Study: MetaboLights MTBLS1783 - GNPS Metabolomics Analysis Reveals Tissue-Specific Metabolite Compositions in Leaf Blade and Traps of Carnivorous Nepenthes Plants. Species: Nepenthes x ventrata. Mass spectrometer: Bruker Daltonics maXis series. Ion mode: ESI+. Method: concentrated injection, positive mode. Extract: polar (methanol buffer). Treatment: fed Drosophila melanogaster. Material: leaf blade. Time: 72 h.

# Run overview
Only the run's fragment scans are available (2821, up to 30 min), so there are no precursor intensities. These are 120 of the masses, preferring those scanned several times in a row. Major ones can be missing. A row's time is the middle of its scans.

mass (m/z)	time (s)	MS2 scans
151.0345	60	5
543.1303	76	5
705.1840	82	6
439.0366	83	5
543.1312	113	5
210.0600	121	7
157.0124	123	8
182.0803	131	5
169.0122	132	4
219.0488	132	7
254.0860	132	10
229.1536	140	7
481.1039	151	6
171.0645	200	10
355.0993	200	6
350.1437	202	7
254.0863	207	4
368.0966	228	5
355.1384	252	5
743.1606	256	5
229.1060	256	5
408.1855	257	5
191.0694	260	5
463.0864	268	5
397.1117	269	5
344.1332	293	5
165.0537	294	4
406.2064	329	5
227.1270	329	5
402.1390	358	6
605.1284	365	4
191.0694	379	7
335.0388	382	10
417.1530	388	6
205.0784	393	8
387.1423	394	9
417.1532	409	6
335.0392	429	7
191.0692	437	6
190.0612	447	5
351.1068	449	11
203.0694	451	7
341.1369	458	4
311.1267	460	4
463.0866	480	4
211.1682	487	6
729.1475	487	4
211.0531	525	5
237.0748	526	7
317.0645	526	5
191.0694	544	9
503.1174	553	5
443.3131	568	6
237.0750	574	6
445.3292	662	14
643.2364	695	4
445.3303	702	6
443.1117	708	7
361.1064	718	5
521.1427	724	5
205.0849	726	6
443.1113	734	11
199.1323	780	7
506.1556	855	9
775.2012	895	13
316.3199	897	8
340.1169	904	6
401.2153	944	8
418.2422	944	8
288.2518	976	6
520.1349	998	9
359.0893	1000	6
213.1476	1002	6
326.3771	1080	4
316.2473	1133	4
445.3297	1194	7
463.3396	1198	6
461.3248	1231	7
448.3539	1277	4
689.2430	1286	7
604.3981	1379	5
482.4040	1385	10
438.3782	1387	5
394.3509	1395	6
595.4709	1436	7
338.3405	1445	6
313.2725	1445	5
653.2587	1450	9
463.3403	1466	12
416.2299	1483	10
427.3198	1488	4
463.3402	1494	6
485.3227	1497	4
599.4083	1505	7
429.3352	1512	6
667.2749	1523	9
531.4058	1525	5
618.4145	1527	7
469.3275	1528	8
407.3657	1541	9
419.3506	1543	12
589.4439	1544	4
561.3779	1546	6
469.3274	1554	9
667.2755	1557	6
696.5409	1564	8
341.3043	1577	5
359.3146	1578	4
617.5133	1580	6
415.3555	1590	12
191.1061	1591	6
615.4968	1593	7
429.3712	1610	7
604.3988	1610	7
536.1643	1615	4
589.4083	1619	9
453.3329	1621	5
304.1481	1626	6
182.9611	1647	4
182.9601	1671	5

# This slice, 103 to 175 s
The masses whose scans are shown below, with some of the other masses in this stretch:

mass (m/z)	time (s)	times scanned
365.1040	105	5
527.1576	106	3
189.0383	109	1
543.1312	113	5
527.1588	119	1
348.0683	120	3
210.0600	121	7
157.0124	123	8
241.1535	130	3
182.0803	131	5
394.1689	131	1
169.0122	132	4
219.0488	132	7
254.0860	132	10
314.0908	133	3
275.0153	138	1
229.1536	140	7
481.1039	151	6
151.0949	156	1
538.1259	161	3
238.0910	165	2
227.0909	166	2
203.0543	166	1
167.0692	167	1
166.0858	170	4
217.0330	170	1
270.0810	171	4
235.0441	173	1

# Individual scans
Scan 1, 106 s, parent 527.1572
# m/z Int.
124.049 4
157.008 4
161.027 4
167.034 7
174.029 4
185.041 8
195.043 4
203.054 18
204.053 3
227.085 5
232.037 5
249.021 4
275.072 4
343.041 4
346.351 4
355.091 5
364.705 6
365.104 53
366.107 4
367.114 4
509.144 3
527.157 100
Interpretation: The ion is C18H32NaO16+. Estimated probability 1.00.
Fragment ions: m/z 527.157 C18H32NaO16+ (precursor); m/z 509.144 C18H30NaO15+; m/z 365.104 C12H22NaO11+; m/z 275.072 C9H16NaO8+; m/z 249.021 C6H10NaO9+; m/z 227.085 C18H11+; m/z 203.054 C8H11O6+; m/z 195.043 C13H7O2+; m/z 185.041 C6H10NaO5+; m/z 167.034 C8H7O4+

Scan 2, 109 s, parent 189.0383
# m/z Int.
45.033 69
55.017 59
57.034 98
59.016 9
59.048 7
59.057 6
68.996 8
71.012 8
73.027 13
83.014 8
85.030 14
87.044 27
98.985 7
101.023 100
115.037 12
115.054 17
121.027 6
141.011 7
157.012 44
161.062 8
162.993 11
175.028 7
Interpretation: Ion C7H9O6+, likely [M+H]+ of C7H8O6; structure open. Estimated probability 0.92.
Fragment ions: m/z 157.012 C6H5O5+; m/z 101.023 C4H5O3+; m/z 87.044 C4H7O2+; m/z 71.012 C3H3O2+; m/z 68.996 C3HO2+; m/z 57.034 C3H5O+; m/z 55.017 C3H3O+; m/z 45.033 C2H5O+
Structure candidates for C7H8O6 [M+H]+, most likely first: 5-(1-hydroxy-2-methoxyethyl)oxolane-2,3,4-trione, COCC(O)C1OC(=O)C(=O)C1=O, p=5%; COC1=C(O)C(=O)OC1C(=O)CO (in silico), p=4%; COC(=O)C1OC(=O)C(O)=C1OC (in silico), p=4%; other, p=87%

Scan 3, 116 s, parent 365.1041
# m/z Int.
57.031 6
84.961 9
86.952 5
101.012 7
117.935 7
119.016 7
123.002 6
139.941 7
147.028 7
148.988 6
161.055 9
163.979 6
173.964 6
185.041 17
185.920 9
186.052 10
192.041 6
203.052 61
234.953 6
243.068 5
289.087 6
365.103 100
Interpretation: Best ion formula, uncertain: C12H22NaO11+. Estimated probability 0.87. Class: Organooxygen compounds.
Fragment ions: m/z 365.103 C12H22NaO11+ (precursor); m/z 203.052 C6H12NaO6+; m/z 186.052 C8H10O5+•; m/z 185.041 C6H10NaO5+; m/z 147.028 C5H7O5+

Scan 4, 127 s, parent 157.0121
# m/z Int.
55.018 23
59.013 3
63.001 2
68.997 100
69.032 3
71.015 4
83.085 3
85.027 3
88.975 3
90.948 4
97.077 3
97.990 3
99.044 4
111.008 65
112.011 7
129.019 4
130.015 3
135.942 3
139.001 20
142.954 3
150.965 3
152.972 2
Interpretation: Ion C6H5O5+, likely [M+H]+ of C6H4O5; structure open. Estimated probability 0.96.
Fragment ions: m/z 129.019 C5H5O4+; m/z 111.008 C5H3O3+; m/z 68.997 C3HO2+; m/z 55.018 C3H3O+
Structure candidates for C6H4O5 [M+H]+, most likely first: 4-hydroxy-6-oxopyran-2-carboxylic acid, O=C(O)c1cc(O)cc(=O)o1, p=9%; 2-hydroxy-6-oxopyran-4-carboxylic acid, O=C(O)c1cc(O)oc(=O)c1, p=9%; 4-hydroxy-6-oxopyran-3-carboxylic acid, O=C(O)c1coc(=O)cc1O, p=6%; other, p=76%

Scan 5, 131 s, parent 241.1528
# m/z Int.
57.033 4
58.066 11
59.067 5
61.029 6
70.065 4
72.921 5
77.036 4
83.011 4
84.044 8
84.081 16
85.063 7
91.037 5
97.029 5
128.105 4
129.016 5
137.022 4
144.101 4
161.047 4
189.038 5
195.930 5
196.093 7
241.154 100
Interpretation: Best ion formula, uncertain: C12H21N2O3+. A better scan would help confirm this.

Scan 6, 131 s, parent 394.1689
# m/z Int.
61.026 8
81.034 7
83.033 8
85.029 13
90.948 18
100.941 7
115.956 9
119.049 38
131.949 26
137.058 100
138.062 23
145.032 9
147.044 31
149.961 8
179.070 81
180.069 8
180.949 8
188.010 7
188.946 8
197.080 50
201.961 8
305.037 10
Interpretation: Tentatively loganic acid, CC1C(O)CC2C(C(=O)O)=COC(OC3OC(CO)C(O)C(O)C3O)C21 or a related isomer (C16H24O10, [M+NH4]+). Estimated probability 0.57.
Fragment ions: m/z 197.080 C10H13O4+; m/z 179.070 C10H11O3+; m/z 147.044 C9H7O2+; m/z 137.058 C8H9O2+; m/z 119.049 C8H7O+; m/z 85.029 C4H5O2+

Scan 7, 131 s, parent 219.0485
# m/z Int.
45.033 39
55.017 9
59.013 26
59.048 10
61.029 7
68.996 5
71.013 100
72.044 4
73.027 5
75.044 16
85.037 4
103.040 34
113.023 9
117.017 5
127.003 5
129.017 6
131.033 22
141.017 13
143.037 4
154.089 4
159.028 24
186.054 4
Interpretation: Ion C8H11O7+, likely [M+H]+ of C8H10O7; structure open. Estimated probability 0.96.
Fragment ions: m/z 159.028 C6H7O5+; m/z 141.017 C6H5O4+; m/z 131.033 C5H7O4+; m/z 127.003 C5H3O4+; m/z 113.023 C5H5O3+; m/z 75.044 C3H7O2+; m/z 71.013 C3H3O2+; m/z 68.996 C3HO2+; m/z 59.048 C3H7O+; m/z 59.013 C2H3O2+; m/z 55.017 C3H3O+; m/z 45.033 C2H5O+
Structure candidates for C8H10O7 [M+H]+, most likely first: dimethyl (2S,3S)-3-hydroxy-5-oxooxolane-2,3-dicarboxylate, COC(=O)C1OC(=O)CC1(O)C(=O)OC (in silico), p=7%; COC(=O)C(O)C1OC(=O)C(OC)=C1O (in silico), p=3%; other, p=90%

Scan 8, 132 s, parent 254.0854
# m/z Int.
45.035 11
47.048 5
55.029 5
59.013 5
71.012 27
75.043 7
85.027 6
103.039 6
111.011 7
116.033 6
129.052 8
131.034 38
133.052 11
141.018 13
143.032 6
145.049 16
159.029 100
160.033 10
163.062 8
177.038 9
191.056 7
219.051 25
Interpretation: Best ion formula, uncertain: C8H16NO8+. A better scan would help confirm this. Estimated probability 0.81.
Fragment ions: m/z 177.038 C6H9O6+; m/z 159.029 C6H7O5+; m/z 145.049 C6H9O4+; m/z 141.018 C6H5O4+; m/z 131.034 C5H7O4+; m/z 103.039 C4H7O3+; m/z 75.043 C3H7O2+; m/z 71.012 C3H3O2+; m/z 59.013 C2H3O2+; m/z 47.048 C2H7O+

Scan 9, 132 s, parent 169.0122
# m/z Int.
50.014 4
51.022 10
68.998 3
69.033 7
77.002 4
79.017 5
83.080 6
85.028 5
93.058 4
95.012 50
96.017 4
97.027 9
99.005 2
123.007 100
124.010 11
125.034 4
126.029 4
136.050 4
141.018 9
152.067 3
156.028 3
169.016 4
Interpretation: Ion C7H5O5+, likely [M+H]+ of C7H4O5; structure open. Estimated probability 0.91.
Fragment ions: m/z 141.018 C6H5O4+; m/z 95.012 C5H3O2+; m/z 85.028 C4H5O2+; m/z 79.017 C5H3O+; m/z 69.033 C4H5O+; m/z 51.022 C4H3+
Structure candidates for C7H4O5 [M+H]+, most likely first: 3-(2,5-dioxofuran-3-yl)prop-2-enoic acid, O=C(O)C=CC1=CC(=O)OC1=O, p=13%; 6-hydroxy-3,4-dioxocyclohexa-1,5-diene-1-carboxylic acid, O=C(O)C1=CC(=O)C(=O)C=C1O, p=7%; O=Cc1cc(C(=O)O)oc(=O)c1 (in silico), p=5%; 6-formyl-4-oxopyran-2-carboxylic acid, O=Cc1cc(=O)cc(C(=O)O)o1, p=4%; O=Cc1ccc(C(=O)O)oc1=O (in silico), p=3%; other, p=68%

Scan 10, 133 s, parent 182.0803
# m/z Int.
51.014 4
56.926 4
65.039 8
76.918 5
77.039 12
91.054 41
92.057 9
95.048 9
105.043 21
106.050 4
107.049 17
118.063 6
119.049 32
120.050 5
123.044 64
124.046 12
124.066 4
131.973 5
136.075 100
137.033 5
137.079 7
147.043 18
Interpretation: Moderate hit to Tyrosine, NC(Cc1ccc(O)cc1)C(=O)O; C9H11NO3 as [M+H]+. The formula is firmer than the structure. The isomer 3-Hydroxyphenylalanine (NC(Cc1cccc(O)c1)C(=O)O) fits about as well.
Fragment ions: m/z 147.043 C9H7O2+; m/z 136.075 C8H10NO+; m/z 123.044 C7H7O2+; m/z 119.049 C8H7O+; m/z 107.049 C7H7O+; m/z 95.048 C6H7O+; m/z 91.054 C7H7+; m/z 77.039 C6H5+; m/z 65.039 C5H5+

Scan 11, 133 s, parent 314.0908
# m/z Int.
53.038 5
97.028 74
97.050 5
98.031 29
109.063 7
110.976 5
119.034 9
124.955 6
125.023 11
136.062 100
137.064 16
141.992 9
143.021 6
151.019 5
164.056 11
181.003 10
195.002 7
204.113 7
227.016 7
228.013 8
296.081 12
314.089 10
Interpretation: Tentatively 5'-Deoxy-5'-(methylsulfinyl)adenosine, C[S+]([O-])CC1OC(n2cnc3c(N)ncnc32)C(O)C1O or a related isomer (C11H15N5O4S, [M+H]+). Estimated probability 0.58.
Fragment ions: m/z 314.089 C11H16N5O4S+ (precursor); m/z 296.081 C11H14N5O3S+; m/z 164.056 C6H6N5O+; m/z 136.062 C5H6N5+; m/z 125.023 C6H5O3+; m/z 97.028 C5H5O2+; m/z 53.038 C4H5+
Structure candidates for C11H15N5O4S [M+H]+, most likely first: 5'-Deoxy-5'-(methylsulfinyl)adenosine, C[S+]([O-])CC1OC(n2cnc3c(N)ncnc32)C(O)C1O, p=10%; Nc1ncnc2c1ncn2C1OC(COCS)C(O)C1O, p=7%; CSC1(n2cnc3c(N)ncnc32)OC(CO)C(O)C1O, p=4%; CSC(O)C1OC(n2cnc3c(N)ncnc32)C(O)C1O, p=4%; CSOCC1OC(n2cnc3c(N)ncnc32)C(O)C1O, p=3%; other, p=72%

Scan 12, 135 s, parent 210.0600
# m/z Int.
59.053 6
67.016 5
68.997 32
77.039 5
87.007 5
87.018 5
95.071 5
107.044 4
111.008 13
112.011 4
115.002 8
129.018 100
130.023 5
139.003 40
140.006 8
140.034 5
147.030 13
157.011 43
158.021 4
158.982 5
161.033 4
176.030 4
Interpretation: Likely Citric acid, O=C(O)CC(O)(CC(=O)O)C(=O)O (C6H8O7, [M+NH4]+). Estimated probability 0.86. Class: Carboxylic acids and derivatives. A better scan would help confirm this.
Fragment ions: m/z 129.018 C5H5O4+; m/z 115.002 C4H3O4+; m/z 111.008 C5H3O3+; m/z 87.007 C3H3O3+; m/z 68.997 C3HO2+
Structure candidates for C6H8O7 [M+NH4]+, most likely first: Citric acid, O=C(O)CC(O)(CC(=O)O)C(=O)O, p=86%; other, p=14%

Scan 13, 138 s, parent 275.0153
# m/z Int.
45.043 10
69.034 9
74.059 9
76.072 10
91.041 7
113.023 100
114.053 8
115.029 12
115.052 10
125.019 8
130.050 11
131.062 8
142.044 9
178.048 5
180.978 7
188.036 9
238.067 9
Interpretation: Low-mass fragments fit 113.023 C5H5O3+, 74.059 C3H8NO+.

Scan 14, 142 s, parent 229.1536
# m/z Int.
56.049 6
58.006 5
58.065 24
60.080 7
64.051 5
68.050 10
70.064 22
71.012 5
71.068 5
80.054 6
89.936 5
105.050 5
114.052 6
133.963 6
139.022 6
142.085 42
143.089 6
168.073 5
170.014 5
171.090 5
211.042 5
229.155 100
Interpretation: Ion C11H21N2O3+, likely [M+H]+ of C11H20N2O3; structure open. Estimated probability 0.85.
Fragment ions: m/z 229.155 C11H21N2O3+ (precursor); m/z 142.085 C7H12NO2+; m/z 71.012 C3H3O2+; m/z 70.064 C4H8N+; m/z 68.050 C4H6N+; m/z 60.080 C3H10N+; m/z 58.065 C3H8N+; m/z 56.049 C3H6N+

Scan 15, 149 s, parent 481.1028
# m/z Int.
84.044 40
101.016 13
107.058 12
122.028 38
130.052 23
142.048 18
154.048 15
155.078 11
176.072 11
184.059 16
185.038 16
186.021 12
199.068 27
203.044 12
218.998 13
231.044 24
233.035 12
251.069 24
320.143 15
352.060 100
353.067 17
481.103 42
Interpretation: Mass differences fit C5H7NO3 to 352.060. Low-mass fragments fit 84.044 C4H6NO+.

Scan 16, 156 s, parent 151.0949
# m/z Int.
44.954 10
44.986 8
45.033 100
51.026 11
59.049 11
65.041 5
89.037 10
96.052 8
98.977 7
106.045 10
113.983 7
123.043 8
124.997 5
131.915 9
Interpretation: Low-mass fragments fit 59.049 C3H7O+, 45.033 C2H5O+.

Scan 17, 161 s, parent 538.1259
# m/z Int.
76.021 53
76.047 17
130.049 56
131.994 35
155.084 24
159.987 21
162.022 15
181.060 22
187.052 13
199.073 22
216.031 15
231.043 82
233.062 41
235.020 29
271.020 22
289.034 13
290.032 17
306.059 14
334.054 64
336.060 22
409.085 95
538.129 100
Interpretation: Mass differences fit C5H7NO3 to 409.085. Low-mass fragments fit 130.049 C5H8NO3+.

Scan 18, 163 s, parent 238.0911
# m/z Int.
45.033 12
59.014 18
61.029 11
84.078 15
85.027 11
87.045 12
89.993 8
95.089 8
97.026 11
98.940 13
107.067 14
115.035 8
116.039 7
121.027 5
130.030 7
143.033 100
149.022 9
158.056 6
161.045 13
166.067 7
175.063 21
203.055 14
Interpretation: Best ion formula, uncertain: C8H16NO7+. Estimated probability 0.81.
Fragment ions: m/z 203.055 C8H11O6+; m/z 149.022 C8H5O3+; m/z 143.033 C6H7O4+; m/z 121.027 C7H5O2+; m/z 85.027 C4H5O2+; m/z 61.029 C2H5O2+; m/z 45.033 C2H5O+

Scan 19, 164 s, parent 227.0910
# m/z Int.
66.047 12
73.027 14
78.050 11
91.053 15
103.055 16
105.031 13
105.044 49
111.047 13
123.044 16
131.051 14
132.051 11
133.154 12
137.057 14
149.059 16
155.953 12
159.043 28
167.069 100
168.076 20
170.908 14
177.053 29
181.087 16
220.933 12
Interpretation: The ion is C11H15O5+. Some main peaks are unassigned, so the spectrum may be mixed.

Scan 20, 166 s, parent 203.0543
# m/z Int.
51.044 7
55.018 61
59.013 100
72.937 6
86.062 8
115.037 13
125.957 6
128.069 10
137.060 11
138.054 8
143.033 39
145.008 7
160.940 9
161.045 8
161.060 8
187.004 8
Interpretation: Best ion formula, uncertain: C8H11O6+. Estimated probability 0.82.
Fragment ions: m/z 143.033 C6H7O4+; m/z 59.013 C2H3O2+; m/z 55.018 C3H3O+
Structure candidates for C8H10O6 [M+H]+, most likely first: O=C1OC(C(O)CO)C2=C1OCCO2, p=9%; (2-hydroxy-2-prop-2-enoylperoxyethyl) prop-2-enoate, C=CC(=O)OCC(O)OOC(=O)C=C, p=7%; 3,5-dioxooctanedioic acid, O=C(O)CCC(=O)CC(=O)CC(=O)O, p=7%; dimethyl 5-oxooxolane-2,3-dicarboxylate, COC(=O)C1CC(=O)OC1C(=O)OC, p=7%; other, p=70%

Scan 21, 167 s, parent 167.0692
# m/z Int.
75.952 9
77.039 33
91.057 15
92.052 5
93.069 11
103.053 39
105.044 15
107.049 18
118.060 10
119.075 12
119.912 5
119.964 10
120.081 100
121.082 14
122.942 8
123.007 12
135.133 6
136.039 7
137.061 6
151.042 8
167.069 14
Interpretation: Mass differences fit C2H4O2 to 107.049, CH2O2 + H2O to 103.053, C2H2O3 to 93.069. Low-mass fragments fit 105.044 C6H5N2+, 103.053 C8H7+, 93.069 C7H9+, 77.039 C6H5+.

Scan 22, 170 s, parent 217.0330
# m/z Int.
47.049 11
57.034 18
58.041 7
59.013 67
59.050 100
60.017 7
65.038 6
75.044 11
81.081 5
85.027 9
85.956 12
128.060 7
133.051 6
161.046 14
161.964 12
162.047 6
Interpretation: Best ion formula, uncertain: C8H9O7+.

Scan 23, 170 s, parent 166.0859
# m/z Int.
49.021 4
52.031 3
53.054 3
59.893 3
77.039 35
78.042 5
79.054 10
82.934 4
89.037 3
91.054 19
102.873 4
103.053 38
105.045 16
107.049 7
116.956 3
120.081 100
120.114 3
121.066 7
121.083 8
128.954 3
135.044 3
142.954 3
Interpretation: Best structure, with high confidence: Phenylalanine, NC(Cc1ccccc1)C(=O)O (C9H11NO2, [M+H]+). Estimated probability 0.90. Class: Carboxylic acids and derivatives.
Fragment ions: m/z 120.081 C8H10N+ phenylalanine immonium; m/z 107.049 C7H7O+; m/z 103.053 C8H7+; m/z 91.054 C7H7+ benzyl/tropylium; m/z 79.054 C6H7+ from *c1ccccc1; m/z 77.039 C6H5+ phenyl
Structure candidates for C9H11NO2 [M+H]+, most likely first: Phenylalanine, NC(Cc1ccccc1)C(=O)O, p=90%; other, p=10%

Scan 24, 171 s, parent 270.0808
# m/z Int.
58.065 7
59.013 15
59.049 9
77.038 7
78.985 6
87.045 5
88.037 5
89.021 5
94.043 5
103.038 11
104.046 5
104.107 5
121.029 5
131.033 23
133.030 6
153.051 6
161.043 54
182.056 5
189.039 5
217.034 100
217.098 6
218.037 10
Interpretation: Ion C8H16NO9+, likely [M+NH4]+ of C8H12O9; structure open. Estimated probability 0.89.
Fragment ions: m/z 217.034 C8H9O7+; m/z 189.039 C7H9O6+; m/z 161.043 C6H9O5+; m/z 131.033 C5H7O4+; m/z 121.029 C7H5O2+; m/z 103.038 C4H7O3+; m/z 87.045 C4H7O2+; m/z 77.038 C6H5+; m/z 59.049 C3H7O+; m/z 59.013 C2H3O2+

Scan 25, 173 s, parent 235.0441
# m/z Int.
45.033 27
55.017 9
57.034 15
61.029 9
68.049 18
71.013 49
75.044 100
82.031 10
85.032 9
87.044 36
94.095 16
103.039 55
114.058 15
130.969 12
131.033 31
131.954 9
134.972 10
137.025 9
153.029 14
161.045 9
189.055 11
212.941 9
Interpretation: Appears at about the same time as scan 24, and the two masses fit one molecule, C8H12O9, as [M+NH4]+ there and [M+H-H2O]+ here. That would make the ion C8H11O8+.
Fragment ions: m/z 161.045 C6H9O5+; m/z 131.033 C5H7O4+; m/z 103.039 C4H7O3+; m/z 87.044 C4H7O2+; m/z 75.044 C3H7O2+; m/z 71.013 C3H3O2+; m/z 57.034 C3H5O+; m/z 55.017 C3H3O+; m/z 45.033 C2H5O+

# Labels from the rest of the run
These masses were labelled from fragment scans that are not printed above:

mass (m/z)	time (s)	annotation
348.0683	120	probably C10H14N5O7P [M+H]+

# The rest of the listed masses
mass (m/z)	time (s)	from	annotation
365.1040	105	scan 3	tentatively C12H22NaO11+
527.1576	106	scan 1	C18H32NaO16+
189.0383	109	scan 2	probably C7H8O6 [M+H]+
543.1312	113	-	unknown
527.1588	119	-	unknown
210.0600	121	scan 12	likely Citric acid, C6H8O7 [M+NH4]+
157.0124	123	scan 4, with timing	probably [M+H-2H2O]+ of the molecule that gives 210.0600 (likely Citric acid)
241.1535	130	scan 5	tentatively C12H21N2O3+
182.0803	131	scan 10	tentatively Tyrosine or an isomer, C9H11NO3 [M+H]+
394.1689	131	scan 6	tentatively loganic acid or an isomer, C16H24O10 [M+NH4]+
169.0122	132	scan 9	probably C7H4O5 [M+H]+
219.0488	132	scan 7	probably C8H10O7 [M+H]+
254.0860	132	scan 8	tentatively C8H16NO8+
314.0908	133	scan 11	tentatively 5'-Deoxy-5'-(methylsulfinyl)adenosine or an isomer, C11H15N5O4S [M+H]+
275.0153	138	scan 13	unknown
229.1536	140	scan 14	probably C11H20N2O3 [M+H]+
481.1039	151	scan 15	unknown
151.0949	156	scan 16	unknown
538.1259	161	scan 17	unknown
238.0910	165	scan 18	tentatively C8H16NO7+
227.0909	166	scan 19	probably C11H15O5+ (the spectrum may be mixed)
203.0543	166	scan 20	tentatively C8H11O6+
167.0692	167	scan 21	unknown
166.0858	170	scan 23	Phenylalanine, C9H11NO2 [M+H]+
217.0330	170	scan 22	tentatively C8H9O7+
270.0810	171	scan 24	probably C8H12O9 [M+NH4]+
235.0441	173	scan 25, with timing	probably [M+H-H2O]+ of the molecule that gives 270.0810 (C8H12O9)

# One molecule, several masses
- At 121 s, 2 masses probably come from one molecule, likely Citric acid (C6H8O7): 210.0600 [M+NH4]+ and 157.0124 [M+H-2H2O]+.
- At 171 s, 2 masses probably come from one molecule, C8H12O9: 270.0810 [M+NH4]+ and 235.0441 [M+H-H2O]+.